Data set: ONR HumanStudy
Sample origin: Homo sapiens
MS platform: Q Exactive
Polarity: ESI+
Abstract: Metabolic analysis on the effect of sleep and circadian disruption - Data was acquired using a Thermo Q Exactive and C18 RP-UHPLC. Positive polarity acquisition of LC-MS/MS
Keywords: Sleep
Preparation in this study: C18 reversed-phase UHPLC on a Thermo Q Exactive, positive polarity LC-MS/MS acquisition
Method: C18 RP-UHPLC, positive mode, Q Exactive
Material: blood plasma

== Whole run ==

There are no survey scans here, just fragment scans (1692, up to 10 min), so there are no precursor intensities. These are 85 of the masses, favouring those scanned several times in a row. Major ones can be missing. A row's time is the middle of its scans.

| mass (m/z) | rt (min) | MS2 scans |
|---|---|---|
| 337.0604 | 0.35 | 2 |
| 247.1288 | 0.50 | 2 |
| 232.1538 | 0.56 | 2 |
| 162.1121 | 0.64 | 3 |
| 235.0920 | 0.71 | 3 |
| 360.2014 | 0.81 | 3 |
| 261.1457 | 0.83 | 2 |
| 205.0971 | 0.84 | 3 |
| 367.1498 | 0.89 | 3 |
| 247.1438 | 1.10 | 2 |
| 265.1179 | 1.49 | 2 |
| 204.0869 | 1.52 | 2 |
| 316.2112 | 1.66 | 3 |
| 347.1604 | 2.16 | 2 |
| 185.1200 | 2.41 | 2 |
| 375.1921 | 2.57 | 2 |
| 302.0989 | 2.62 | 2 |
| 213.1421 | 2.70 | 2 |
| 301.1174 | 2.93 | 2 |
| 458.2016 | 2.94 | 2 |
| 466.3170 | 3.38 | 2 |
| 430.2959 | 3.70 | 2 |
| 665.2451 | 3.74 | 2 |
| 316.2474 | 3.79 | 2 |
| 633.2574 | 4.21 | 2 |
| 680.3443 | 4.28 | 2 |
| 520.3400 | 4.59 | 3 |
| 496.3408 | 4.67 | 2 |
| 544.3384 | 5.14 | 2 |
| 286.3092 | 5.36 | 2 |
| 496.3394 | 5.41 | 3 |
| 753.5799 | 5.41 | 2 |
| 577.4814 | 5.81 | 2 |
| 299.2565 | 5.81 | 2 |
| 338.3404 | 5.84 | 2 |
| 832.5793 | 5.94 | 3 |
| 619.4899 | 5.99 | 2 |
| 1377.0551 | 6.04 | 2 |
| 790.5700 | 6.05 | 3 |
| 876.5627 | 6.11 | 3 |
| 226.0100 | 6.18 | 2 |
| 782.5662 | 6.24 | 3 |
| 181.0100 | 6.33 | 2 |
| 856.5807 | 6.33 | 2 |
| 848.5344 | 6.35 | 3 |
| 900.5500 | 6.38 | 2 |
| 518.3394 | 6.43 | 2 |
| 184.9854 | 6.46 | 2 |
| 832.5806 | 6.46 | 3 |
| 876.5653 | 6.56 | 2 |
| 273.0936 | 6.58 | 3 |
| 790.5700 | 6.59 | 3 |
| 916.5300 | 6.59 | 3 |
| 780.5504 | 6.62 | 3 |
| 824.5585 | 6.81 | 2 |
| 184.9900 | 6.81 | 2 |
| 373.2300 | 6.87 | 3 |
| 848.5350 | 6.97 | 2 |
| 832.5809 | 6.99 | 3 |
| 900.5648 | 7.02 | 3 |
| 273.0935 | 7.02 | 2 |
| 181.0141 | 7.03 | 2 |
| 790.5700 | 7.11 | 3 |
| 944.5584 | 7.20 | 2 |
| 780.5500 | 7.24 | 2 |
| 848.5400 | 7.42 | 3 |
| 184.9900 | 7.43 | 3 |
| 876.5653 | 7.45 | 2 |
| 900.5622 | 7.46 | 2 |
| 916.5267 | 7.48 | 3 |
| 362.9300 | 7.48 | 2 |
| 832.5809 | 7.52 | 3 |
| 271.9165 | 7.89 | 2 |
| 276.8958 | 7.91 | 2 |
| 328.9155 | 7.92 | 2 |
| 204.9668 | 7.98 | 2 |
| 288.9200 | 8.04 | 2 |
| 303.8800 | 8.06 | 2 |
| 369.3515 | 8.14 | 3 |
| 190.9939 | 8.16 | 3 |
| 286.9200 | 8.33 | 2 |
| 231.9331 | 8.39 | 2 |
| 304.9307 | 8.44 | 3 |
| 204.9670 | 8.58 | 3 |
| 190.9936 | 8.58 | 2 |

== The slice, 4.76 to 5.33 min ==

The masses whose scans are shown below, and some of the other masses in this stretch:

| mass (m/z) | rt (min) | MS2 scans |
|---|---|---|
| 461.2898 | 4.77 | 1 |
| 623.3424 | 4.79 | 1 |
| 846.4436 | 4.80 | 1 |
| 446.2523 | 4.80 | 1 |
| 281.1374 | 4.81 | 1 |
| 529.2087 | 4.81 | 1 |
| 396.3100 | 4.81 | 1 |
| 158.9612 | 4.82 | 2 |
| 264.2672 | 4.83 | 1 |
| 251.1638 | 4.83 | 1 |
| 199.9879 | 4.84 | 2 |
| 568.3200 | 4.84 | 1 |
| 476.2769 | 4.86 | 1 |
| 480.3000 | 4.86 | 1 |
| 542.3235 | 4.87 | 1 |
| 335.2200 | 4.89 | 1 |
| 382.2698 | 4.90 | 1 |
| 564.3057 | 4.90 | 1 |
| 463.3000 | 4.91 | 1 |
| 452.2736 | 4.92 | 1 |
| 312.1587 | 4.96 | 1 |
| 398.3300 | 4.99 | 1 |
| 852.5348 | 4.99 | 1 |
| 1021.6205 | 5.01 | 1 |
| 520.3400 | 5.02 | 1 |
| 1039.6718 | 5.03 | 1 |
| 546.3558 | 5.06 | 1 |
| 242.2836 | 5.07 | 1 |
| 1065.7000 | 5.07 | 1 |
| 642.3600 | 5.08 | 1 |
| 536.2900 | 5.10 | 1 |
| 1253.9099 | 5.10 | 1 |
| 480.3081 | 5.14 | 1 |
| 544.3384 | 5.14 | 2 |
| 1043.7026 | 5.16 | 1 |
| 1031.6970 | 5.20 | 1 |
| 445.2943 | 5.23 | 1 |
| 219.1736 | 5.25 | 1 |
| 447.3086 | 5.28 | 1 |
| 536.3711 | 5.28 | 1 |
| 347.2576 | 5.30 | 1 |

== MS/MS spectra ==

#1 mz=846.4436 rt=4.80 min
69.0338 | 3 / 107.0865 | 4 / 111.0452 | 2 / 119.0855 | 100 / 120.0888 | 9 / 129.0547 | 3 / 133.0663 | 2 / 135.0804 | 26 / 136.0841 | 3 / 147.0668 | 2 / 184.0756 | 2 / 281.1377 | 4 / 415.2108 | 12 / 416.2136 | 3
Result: Best ion formula, uncertain: C48H64NO12+. Another ion of the same compound would help confirm this.
Peak assignments: 119.0855 C9H11+; 135.0804 C9H11O+; 281.1377 C15H21O5+; 415.2108 C24H31O6+

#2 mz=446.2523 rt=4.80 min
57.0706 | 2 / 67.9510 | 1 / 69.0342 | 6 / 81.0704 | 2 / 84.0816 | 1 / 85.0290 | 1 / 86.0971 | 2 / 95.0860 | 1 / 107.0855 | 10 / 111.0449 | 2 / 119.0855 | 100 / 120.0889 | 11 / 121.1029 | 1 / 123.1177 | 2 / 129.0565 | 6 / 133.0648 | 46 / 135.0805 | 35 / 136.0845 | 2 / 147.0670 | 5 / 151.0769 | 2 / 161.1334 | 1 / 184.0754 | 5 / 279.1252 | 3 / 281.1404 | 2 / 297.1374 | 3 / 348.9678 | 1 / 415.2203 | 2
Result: Ion C25H36NO6+, likely [M+NH4]+ of C25H32O6; structure open.
Chance of each structure for C25H32O6 [M+NH4]+: Cc1ccc(C2OC(C(O)CO)C3OC(c4ccc(C)c(C)c4)OC(C)C3O2)cc1C 0.13; Cc1ccc(C2OC3COC(c4ccc(C(C)C)cc4)OC3C(C(O)CO)O2)cc1C 0.09; Cc1ccc(C2OCC3OC(c4ccc(C(C)C)cc4)OC(C(O)CO)C3O2)cc1C 0.05; none of these 0.73
Peak assignments: 69.0342 C4H5O+; 107.0855 C8H11+; 119.0855 C9H11+; 133.0648 C9H9O+; 135.0805 C9H11O+; 184.0754 C12H10NO+

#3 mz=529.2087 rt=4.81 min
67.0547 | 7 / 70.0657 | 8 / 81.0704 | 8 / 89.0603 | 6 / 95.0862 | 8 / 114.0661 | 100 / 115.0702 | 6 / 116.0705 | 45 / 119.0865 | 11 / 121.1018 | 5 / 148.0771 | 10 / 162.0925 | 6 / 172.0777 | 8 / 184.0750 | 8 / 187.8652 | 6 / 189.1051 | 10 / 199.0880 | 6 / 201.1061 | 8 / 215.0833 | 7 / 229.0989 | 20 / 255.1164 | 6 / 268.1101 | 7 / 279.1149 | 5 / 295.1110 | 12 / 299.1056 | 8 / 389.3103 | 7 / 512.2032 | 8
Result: By mass alone: 116.0705 C5H10NO2+, 95.0862 C7H11+, 89.0603 C4H9O2+, 81.0704 C6H9+, 70.0657 C4H8N+, 67.0547 C5H7+.

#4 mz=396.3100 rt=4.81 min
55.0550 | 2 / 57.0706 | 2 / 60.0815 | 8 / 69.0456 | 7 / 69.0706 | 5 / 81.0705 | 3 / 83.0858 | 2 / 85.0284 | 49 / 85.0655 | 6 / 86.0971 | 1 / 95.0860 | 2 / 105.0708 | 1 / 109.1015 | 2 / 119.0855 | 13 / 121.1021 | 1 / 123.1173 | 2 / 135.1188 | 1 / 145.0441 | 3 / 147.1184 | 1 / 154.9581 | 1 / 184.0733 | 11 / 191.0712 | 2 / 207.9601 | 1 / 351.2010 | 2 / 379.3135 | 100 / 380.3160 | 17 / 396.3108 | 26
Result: Best ion formula, uncertain: C23H42NO4+.

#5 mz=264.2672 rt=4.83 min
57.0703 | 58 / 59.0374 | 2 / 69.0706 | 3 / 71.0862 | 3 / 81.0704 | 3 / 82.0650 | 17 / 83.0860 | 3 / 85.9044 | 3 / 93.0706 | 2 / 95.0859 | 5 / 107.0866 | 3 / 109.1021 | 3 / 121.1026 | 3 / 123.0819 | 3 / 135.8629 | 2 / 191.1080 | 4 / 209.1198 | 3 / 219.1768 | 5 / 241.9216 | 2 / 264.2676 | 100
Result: Composition C18H34N+; not identified further. This scan alone may not settle the call.
Peak assignments: 57.0703 C4H9+; 69.0706 C5H9+; 71.0862 C5H11+; 81.0704 C6H9+; 82.0650 C5H8N+; 83.0860 C6H11+; 93.0706 C7H9+; 95.0859 C7H11+; 109.1021 C8H13+; 264.2676 C18H34N+ precursor

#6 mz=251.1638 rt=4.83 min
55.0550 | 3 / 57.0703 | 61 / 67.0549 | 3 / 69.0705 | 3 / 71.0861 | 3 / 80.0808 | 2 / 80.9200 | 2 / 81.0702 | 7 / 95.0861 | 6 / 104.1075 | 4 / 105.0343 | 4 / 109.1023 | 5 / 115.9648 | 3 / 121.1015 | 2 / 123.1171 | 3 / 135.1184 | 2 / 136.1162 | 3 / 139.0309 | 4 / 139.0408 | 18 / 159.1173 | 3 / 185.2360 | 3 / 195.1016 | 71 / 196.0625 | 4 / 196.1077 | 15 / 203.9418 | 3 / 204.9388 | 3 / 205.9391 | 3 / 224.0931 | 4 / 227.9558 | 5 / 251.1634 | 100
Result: Tentatively 3,5-Di-Tert-Butyl-4-Hydroxybenzoic Acid, CC(C)(C)c1cc(C(=O)O)cc(C(C)(C)C)c1O (C15H22O3, [M+H]+). Class: Benzene and substituted derivatives.
Chance of each structure for C15H22O3 [M+H]+: 3,5-Di-Tert-Butyl-4-Hydroxybenzoic Acid, CC(C)(C)c1cc(C(=O)O)cc(C(C)(C)C)c1O 0.68; none of these 0.32
Peak assignments: 55.0550 C4H7+; 57.0703 C4H9+; 69.0705 C5H9+; 71.0861 C5H11+; 81.0702 C6H9+; 95.0861 C7H11+; 105.0343 C7H5O+; 123.1171 C9H15+; 195.1016 C11H15O3+; 251.1634 C15H23O3+ precursor

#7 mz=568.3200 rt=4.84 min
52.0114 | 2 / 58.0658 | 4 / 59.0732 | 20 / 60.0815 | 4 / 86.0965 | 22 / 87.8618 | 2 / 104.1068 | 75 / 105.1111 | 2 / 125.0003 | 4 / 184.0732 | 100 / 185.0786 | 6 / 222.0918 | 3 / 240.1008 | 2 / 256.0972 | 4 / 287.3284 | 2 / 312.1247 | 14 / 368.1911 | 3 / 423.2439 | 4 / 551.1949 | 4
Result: Tentatively the lipid PC 18:1;O2 (C26H50NO10P, [M+H]+).
Peak assignments: 58.0658 C3H8N+; 86.0965 C5H12N+; 104.1068 C5H14NO+; 184.0732 C5H15NO4P+; 312.1247 C18H18NO4+

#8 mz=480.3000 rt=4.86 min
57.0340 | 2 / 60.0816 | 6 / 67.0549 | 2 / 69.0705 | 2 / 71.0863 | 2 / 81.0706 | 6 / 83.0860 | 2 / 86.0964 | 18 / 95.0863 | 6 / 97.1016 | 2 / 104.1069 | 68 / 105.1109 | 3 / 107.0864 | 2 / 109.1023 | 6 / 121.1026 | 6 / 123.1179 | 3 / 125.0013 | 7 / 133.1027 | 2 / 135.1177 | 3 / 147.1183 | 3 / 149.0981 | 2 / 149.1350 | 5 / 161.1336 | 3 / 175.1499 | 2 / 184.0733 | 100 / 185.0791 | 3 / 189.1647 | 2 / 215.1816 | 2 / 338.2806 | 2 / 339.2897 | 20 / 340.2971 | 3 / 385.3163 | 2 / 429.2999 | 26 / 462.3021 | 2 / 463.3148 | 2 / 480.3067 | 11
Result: By mass alone: 104.1069 C5H14NO+, 95.0863 C7H11+, 86.0964 C5H12N+, 81.0706 C6H9+, 60.0816 C3H10N+.

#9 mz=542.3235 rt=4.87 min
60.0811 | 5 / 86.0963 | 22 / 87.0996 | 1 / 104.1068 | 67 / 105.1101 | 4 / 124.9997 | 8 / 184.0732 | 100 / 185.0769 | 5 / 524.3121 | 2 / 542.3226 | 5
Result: [M+H]+ of LPC 20:5, C28H48NO7P (rule-based lipid annotation). Double-bond position and branching are not determined.
Peak assignments: 60.0811 C3H10N+; 86.0963 C5H12N+; 104.1068 C5H14NO+; 124.9997 C2H6O4P+; 184.0732 C5H15NO4P+; 542.3226 C28H49NO7P+ precursor

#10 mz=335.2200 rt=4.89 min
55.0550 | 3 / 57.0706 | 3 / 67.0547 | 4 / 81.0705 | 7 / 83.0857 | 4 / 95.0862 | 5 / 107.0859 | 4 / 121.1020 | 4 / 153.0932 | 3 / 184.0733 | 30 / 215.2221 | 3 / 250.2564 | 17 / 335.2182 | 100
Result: By mass alone: 121.1020 C9H13+, 107.0859 C8H11+, 95.0862 C7H11+, 83.0857 C6H11+, 81.0705 C6H9+, 67.0547 C5H7+, 57.0706 C4H9+, 55.0550 C4H7+.

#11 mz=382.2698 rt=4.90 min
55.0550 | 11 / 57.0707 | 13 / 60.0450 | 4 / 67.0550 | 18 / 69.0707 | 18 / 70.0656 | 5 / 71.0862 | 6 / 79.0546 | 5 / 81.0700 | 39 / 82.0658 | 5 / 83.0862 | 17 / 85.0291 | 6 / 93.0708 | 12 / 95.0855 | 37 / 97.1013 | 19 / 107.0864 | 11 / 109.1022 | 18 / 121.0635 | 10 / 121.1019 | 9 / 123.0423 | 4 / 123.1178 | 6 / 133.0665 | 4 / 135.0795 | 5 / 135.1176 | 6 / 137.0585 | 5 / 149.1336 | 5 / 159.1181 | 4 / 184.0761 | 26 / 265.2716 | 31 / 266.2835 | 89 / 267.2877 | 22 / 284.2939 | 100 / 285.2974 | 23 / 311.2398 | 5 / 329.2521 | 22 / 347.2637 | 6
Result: Probably SPBP 18:0;O2, C18H40NO5P, as [M+H]+.
Peak assignments: 55.0550 C4H7+; 57.0707 C4H9+; 60.0450 C2H6NO+; 67.0550 C5H7+; 69.0707 C5H9+; 70.0656 C4H8N+; 71.0862 C5H11+; 79.0546 C6H7+; 81.0700 C6H9+; 82.0658 C5H8N+; 83.0862 C6H11+; 85.0291 C4H5O2+; 93.0708 C7H9+; 95.0855 C7H11+; 97.1013 C7H13+; 107.0864 C8H11+; 121.1019 C9H13+; 123.1178 C9H15+; 135.0795 C9H11O+; 135.1176 C10H15+; 284.2939 C18H38NO+

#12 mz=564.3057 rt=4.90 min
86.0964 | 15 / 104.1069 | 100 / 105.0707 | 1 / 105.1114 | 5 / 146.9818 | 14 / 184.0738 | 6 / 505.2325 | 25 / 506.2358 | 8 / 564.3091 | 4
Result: Appears at about the same time as scan 9, and together they fit one molecule, C28H48NO7P, as [M+H]+ there and [M+Na]+ here. Tentatively the lipid LPC 20:5 (C28H48NO7P, [M+Na]+).
Peak assignments: 86.0964 C5H12N+; 104.1069 C5H14NO+; 146.9818 C2H5NaO4P+; 505.2325 C25H39NaO7P+; 564.3091 C28H48NNaO7P+ precursor

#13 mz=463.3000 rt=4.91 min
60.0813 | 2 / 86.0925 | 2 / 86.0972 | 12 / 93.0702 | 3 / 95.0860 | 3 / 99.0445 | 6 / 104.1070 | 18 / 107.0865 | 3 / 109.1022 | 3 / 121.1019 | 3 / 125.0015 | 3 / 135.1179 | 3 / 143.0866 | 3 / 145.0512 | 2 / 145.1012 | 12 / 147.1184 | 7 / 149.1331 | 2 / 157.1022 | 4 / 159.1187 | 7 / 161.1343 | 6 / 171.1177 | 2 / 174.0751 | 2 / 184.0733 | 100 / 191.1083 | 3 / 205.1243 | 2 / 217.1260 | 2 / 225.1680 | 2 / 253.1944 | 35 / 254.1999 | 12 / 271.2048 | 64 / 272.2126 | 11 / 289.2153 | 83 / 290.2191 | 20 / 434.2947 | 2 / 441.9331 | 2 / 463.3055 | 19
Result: By mass alone: 145.1012 C11H13+, 104.1070 C5H14NO+, 99.0445 C5H7O2+, 86.0972 C5H12N+.

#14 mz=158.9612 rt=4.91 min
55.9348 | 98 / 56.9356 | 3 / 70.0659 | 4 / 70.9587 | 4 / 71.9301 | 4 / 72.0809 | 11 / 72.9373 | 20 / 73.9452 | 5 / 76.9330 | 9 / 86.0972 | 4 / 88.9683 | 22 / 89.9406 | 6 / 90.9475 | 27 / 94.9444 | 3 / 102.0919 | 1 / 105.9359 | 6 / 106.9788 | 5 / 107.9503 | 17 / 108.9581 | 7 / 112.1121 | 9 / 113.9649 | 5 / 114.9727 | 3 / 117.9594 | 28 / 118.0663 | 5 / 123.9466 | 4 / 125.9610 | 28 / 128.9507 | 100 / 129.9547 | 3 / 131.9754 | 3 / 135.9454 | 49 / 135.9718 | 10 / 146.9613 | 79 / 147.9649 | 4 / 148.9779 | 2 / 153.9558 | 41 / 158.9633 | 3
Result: Reads as inorganic or metal-containing ion.

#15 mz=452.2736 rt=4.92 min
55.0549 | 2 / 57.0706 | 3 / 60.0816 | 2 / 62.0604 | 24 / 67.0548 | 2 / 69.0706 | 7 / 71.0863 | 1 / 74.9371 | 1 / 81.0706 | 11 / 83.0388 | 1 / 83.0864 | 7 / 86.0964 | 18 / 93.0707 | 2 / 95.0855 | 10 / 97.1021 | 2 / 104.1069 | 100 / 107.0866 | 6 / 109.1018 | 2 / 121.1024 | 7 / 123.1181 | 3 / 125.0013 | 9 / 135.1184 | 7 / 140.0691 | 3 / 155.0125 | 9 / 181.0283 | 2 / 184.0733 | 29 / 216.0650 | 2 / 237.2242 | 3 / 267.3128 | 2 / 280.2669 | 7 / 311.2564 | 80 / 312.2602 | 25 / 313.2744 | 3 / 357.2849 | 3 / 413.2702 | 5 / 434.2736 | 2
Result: Best ion formula, uncertain: C21H43NO7P+. This scan alone may not settle the call.
Peak assignments: 62.0604 C2H8NO+; 69.0706 C5H9+; 81.0706 C6H9+; 83.0864 C6H11+; 86.0964 C5H12N+; 95.0855 C7H11+; 104.1069 C5H14NO+; 184.0733 C5H15NO4P+; 311.2564 C19H35O3+

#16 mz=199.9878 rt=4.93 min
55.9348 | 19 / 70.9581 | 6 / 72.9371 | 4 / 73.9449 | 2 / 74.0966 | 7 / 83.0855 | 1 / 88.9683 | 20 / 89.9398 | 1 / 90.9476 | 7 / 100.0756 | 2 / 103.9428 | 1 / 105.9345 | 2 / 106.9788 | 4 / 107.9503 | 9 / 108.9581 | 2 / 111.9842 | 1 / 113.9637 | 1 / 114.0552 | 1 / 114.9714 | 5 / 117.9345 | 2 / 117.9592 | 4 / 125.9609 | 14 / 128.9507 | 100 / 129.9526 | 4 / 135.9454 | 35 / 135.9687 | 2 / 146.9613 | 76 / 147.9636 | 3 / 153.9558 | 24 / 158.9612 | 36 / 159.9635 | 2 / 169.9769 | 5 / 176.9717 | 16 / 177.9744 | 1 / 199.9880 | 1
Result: Reads as inorganic or metal-containing ion.

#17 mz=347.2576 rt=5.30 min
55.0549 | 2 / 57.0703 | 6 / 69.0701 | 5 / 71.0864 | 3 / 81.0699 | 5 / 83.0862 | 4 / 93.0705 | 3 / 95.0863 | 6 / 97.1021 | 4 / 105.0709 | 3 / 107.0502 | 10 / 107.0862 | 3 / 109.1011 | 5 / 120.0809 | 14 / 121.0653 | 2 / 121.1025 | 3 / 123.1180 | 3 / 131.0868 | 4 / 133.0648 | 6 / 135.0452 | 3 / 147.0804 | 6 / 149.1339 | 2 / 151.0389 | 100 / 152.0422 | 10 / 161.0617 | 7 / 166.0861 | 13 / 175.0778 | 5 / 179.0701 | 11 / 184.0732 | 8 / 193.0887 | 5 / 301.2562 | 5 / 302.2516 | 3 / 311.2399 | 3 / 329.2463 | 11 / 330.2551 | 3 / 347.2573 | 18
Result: [M+H]+ of C22H34O3. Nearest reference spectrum Ginkgolic acid, CCCCCCC=CCCCCCCCc1cccc(O)c1C(=O)O; the fit is partial, so an isomer is as likely. Branching and double-bond position are not determined by this spectrum. Compound class: Benzenoids / Benzene and substituted derivatives.
Peak assignments: 57.0703 C4H9+; 69.0701 C5H9+; 71.0864 C5H11+; 81.0699 C6H9+; 83.0862 C6H11+; 95.0863 C7H11+; 97.1021 C7H13+; 109.1011 C8H13+; 133.0648 C9H9O+; 147.0804 C10H11O+; 151.0389 C8H7O3+; 179.0701 C10H11O3+; 329.2463 C22H33O2+; 347.2573 C22H35O3+ precursor

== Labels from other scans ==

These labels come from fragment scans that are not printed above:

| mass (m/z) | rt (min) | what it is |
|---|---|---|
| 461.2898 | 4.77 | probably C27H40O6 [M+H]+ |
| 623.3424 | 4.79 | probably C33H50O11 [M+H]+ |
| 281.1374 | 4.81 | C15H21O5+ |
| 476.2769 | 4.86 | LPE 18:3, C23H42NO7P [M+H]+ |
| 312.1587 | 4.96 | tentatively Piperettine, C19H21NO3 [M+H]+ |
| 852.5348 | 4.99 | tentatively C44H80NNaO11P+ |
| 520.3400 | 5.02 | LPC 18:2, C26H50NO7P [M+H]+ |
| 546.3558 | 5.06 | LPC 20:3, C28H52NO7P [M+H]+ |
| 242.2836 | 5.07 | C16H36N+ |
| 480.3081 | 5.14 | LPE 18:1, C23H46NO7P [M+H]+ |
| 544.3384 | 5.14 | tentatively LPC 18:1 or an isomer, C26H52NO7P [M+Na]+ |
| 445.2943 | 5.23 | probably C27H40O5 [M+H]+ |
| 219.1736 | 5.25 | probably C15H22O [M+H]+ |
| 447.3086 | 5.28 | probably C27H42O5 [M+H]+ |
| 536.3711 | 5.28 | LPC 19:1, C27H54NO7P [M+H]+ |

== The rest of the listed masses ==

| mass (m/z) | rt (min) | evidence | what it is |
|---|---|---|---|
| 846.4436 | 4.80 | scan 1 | tentatively C48H64NO12+ |
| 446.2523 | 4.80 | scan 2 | probably C25H32O6 [M+NH4]+ |
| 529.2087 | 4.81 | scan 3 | not assigned |
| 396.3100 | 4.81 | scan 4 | tentatively C23H42NO4+ |
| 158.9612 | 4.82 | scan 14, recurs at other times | probably an inorganic or metal-containing ion (perhaps background, or a peak's tail) |
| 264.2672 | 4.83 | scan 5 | probably C18H34N+ |
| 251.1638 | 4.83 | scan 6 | tentatively 3,5-Di-Tert-Butyl-4-Hydroxybenzoic Acid, C15H22O3 [M+H]+, usually a lab contaminant |
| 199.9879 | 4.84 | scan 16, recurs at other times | probably an inorganic or metal-containing ion (perhaps background, or a peak's tail) |
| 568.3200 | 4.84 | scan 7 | tentatively PC 18:1;O2, C26H50NO10P [M+H]+ |
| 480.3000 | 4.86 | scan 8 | not assigned |
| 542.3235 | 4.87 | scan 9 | LPC 20:5, C28H48NO7P [M+H]+ |
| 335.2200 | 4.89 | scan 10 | not assigned |
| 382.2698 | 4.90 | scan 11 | likely SPBP 18:0;O2, C18H40NO5P [M+H]+ |
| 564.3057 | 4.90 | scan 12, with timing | probably [M+Na]+ of the molecule that gives 542.3235 (LPC 20:5) |
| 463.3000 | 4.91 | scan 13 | not assigned |
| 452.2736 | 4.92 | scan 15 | tentatively C21H43NO7P+ |
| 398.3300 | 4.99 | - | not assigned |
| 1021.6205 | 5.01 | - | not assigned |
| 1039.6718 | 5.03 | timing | probably [2M+H]+ of the molecule that gives 520.3400 (LPC 18:2) |
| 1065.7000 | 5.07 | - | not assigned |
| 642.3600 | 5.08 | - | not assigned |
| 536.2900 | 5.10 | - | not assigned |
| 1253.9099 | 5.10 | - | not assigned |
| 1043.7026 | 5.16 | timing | probably [2M+H]+ of the molecule that gives 544.3384 (tentatively LPC 18:1 or an isomer) |
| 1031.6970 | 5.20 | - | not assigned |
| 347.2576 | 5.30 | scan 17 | tentatively Ginkgolic acid or an isomer, C22H34O3 [M+H]+ |

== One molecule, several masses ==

- At 4.87 min, 2 masses probably come from one molecule, LPC 20:5 (C28H48NO7P): 542.3235 [M+H]+ and 564.3057 [M+Na]+.
- At 5.02 min, 2 masses probably come from one molecule, LPC 18:2 (C26H50NO7P): 520.3400 [M+H]+ and 1039.6718 [2M+H]+.
- At 5.14 min, 2 masses probably come from one molecule, tentatively LPC 18:1 or an isomer (C26H52NO7P): 544.3384 [M+Na]+ and 1043.7026 [2M+H]+.